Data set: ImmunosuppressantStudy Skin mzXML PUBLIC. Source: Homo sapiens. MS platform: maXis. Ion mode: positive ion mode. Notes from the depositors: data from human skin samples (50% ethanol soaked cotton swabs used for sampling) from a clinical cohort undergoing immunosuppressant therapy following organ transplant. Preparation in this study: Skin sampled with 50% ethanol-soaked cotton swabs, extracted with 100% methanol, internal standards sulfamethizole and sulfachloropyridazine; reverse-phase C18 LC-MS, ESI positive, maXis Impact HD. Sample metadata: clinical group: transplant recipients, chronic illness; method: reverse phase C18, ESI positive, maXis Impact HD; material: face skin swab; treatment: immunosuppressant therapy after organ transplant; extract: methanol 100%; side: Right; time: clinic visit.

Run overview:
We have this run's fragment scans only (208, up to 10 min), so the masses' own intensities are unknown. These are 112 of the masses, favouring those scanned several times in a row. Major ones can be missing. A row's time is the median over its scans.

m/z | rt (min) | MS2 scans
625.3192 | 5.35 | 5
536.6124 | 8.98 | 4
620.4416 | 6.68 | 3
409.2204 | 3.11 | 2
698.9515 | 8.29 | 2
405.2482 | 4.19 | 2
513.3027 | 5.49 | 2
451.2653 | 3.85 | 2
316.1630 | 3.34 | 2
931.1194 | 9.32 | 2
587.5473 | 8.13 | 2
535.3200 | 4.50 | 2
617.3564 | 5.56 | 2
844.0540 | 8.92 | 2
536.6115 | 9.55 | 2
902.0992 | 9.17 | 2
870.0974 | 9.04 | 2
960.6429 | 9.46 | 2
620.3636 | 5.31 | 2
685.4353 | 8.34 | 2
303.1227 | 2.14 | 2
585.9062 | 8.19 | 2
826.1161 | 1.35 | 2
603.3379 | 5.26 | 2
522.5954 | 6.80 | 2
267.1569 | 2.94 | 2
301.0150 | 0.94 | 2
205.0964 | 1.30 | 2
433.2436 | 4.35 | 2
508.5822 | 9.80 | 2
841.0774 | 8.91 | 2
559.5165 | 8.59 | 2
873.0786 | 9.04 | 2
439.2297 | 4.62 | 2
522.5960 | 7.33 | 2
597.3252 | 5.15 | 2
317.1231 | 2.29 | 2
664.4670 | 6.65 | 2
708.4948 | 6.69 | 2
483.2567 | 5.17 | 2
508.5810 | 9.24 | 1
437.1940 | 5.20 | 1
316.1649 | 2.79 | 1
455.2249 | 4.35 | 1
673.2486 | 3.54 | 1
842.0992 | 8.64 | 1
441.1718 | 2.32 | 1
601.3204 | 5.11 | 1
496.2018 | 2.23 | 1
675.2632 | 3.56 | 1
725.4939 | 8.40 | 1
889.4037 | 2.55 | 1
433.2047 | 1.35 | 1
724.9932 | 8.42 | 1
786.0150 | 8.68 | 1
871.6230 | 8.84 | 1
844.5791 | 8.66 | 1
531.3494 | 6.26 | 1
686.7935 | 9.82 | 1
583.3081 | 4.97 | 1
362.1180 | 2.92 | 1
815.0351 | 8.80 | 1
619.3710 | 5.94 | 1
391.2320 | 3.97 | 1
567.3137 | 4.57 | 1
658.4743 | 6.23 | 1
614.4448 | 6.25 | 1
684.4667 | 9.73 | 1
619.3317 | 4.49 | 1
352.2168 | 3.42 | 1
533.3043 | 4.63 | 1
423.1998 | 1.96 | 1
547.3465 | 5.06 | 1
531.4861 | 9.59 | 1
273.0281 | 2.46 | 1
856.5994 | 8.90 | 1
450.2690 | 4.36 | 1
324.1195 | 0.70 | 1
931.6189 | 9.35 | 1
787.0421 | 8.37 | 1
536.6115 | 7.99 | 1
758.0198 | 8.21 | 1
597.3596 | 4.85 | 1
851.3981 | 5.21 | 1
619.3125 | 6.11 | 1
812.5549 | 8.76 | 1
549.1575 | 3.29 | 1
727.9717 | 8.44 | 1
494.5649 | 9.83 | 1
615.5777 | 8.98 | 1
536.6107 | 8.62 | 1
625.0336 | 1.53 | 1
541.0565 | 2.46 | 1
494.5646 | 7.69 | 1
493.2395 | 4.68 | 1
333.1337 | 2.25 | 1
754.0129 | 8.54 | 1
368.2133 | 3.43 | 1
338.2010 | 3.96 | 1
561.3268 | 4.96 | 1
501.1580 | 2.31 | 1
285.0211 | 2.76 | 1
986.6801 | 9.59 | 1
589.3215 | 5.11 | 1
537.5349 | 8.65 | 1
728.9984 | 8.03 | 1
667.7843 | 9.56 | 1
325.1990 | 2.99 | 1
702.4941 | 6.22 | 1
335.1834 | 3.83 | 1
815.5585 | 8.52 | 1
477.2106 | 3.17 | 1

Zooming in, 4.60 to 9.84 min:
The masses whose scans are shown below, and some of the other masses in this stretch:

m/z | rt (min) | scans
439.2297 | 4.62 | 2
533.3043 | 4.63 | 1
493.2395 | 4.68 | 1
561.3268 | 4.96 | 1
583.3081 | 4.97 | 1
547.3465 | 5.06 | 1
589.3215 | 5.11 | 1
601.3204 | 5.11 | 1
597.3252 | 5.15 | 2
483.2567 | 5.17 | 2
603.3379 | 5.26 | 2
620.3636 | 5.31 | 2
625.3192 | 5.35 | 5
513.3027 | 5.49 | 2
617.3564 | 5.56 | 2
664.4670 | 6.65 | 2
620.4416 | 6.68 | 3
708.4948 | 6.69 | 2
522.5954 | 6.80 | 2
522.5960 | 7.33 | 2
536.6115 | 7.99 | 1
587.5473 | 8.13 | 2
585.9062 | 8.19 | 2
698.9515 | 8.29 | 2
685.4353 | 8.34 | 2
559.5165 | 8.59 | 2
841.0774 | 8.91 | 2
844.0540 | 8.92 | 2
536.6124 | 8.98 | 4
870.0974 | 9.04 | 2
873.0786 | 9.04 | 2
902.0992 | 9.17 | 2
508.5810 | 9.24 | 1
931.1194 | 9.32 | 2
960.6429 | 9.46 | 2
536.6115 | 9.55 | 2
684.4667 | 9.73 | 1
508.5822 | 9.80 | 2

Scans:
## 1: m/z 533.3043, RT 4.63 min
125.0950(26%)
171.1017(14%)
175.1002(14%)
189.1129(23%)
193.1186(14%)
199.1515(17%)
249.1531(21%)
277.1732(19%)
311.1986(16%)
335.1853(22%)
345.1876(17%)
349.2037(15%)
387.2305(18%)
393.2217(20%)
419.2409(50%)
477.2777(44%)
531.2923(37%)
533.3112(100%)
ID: Candidate ion formulas, none certain: C29H45N2O5S+, score 0.23.

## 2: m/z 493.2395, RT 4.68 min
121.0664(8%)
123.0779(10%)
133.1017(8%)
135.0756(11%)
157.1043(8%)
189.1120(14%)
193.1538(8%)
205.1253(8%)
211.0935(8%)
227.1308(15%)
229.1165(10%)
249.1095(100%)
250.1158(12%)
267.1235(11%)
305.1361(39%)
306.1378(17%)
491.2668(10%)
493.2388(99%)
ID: Small ions: 133.1017 C10H13+.

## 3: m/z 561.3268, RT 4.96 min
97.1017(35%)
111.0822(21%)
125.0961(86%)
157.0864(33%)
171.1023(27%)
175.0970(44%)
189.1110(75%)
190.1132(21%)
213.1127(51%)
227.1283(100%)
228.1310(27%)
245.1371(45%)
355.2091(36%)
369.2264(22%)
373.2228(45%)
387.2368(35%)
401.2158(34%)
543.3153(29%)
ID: Tentative composition C28H49O11+.
Peak formulas, by exact mass: 97.1017 C7H13+ | 125.0961 C8H13O+ | 157.0864 C8H13O3+ | 171.1023 C9H15O3+ | 175.0970 C8H15O4+ | 189.1110 C9H17O4+ | 213.1127 C11H17O4+ | 227.1283 C12H19O4+ | 245.1371 C12H21O5+ | 369.2264 C20H33O6+ (C8H16O5 lost) | 373.2228 C19H33O7+ (C9H16O4 lost) | 387.2368 C20H35O7+ (C8H14O4 lost) | 401.2158 C20H33O8+ (C8H16O3 lost) | 543.3153 C28H47O10+ (H2O lost)

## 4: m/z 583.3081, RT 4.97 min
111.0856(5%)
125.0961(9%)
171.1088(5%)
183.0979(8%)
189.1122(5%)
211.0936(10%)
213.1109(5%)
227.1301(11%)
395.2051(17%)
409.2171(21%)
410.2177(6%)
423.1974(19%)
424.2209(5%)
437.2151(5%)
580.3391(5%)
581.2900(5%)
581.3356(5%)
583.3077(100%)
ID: Ion formula C28H48NaO11+; adduct and structure open. A better scan would help confirm this.

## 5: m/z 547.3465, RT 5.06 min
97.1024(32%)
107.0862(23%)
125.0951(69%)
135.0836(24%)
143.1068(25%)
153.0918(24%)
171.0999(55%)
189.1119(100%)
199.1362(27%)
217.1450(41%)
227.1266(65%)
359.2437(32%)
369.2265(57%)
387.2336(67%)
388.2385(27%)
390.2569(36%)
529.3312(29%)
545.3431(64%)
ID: Small ions: 107.0862 C8H11+.

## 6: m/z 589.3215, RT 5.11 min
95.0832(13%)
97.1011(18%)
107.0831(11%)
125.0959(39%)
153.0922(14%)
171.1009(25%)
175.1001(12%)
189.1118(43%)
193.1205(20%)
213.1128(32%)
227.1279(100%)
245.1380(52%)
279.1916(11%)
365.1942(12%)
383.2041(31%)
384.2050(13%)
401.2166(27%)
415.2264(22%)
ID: Tentative composition C29H49O12+. (p = 0.57).
Peak formulas, by exact mass: 97.1011 C7H13+ | 125.0959 C8H13O+ | 171.1009 C9H15O3+ | 189.1118 C9H17O4+ | 213.1128 C11H17O4+ | 227.1279 C12H19O4+ | 245.1380 C12H21O5+ | 365.1942 C20H29O6+ | 383.2041 C20H31O7+ | 401.2166 C20H33O8+ (C9H16O4 lost)

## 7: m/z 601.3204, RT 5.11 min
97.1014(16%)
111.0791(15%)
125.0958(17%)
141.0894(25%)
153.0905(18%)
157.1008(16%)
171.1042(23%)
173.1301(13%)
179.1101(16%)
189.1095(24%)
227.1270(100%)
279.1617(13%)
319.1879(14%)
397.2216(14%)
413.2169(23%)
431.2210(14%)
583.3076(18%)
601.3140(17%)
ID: Tentative composition C30H49O12+. A better scan would help confirm this.

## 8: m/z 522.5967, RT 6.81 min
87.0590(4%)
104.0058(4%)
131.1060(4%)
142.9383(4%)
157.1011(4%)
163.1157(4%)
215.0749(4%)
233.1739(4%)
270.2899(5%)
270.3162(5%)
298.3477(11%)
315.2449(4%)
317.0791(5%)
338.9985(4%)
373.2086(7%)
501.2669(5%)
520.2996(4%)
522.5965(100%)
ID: Ion formula C36H76N+; adduct and structure open.

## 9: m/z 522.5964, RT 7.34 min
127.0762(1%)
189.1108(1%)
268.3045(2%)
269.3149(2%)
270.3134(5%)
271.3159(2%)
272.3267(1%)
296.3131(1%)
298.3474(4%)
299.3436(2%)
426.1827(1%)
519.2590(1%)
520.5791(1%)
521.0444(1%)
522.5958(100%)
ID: Ion formula C36H76N+; adduct and structure open.

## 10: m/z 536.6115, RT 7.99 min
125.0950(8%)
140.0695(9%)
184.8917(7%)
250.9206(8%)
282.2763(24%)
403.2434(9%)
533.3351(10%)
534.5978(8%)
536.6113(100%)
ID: Tentative composition C37H78N+. A better scan would help confirm this.

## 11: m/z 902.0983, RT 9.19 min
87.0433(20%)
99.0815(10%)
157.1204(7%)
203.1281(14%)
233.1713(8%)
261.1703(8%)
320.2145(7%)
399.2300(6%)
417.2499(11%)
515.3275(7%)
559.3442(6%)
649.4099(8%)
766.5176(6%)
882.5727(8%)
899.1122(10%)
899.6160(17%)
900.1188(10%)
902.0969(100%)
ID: Small ions: 99.0815 C6H11O+, 87.0433 C4H7O2+.

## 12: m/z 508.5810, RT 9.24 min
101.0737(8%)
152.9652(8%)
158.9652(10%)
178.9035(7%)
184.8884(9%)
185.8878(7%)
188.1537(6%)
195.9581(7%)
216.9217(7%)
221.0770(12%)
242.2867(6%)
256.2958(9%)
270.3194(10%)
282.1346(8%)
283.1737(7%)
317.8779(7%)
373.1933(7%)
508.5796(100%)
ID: Tentative composition C35H74N+.

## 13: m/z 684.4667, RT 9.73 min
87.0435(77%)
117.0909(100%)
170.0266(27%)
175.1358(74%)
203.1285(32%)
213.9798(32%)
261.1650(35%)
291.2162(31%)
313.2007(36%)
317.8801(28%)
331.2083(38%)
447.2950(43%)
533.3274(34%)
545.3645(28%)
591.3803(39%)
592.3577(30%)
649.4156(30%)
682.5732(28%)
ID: Small ions: 87.0435 C4H7O2+. Candidate ion formulas, none certain: C41H66NO5S+, score 0.12.

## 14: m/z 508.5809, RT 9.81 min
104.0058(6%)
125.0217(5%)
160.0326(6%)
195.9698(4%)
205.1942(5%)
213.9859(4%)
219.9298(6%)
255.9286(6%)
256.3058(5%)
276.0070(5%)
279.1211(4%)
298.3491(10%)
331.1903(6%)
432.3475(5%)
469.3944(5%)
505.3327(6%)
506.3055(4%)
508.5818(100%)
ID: Tentative composition C35H74N+.

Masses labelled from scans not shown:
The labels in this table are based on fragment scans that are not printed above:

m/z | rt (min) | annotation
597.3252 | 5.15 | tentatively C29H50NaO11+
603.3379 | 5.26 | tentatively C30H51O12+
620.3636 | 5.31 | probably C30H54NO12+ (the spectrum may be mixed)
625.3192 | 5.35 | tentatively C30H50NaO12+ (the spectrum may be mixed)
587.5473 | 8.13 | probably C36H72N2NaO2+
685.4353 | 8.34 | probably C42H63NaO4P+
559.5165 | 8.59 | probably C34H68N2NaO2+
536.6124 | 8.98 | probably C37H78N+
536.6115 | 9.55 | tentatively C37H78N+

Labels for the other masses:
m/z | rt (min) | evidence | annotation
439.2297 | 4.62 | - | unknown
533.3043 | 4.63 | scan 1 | unknown
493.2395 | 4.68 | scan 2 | unknown
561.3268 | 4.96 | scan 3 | tentatively C28H49O11+
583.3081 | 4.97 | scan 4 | probably C28H48NaO11+
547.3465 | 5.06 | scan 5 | unknown
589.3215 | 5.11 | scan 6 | tentatively C29H49O12+
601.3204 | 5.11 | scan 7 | tentatively C30H49O12+
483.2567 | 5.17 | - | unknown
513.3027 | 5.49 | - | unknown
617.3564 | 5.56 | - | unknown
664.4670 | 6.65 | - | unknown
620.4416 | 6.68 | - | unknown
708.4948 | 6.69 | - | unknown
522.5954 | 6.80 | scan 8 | probably C36H76N+
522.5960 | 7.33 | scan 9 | probably C36H76N+
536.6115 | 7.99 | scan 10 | tentatively C37H78N+
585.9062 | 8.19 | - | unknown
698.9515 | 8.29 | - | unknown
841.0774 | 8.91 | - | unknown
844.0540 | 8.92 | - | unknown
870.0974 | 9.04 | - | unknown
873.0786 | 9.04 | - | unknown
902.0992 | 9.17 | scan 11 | unknown
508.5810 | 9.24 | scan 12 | tentatively C35H74N+
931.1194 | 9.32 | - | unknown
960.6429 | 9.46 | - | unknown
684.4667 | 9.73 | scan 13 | unknown
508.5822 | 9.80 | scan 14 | tentatively C35H74N+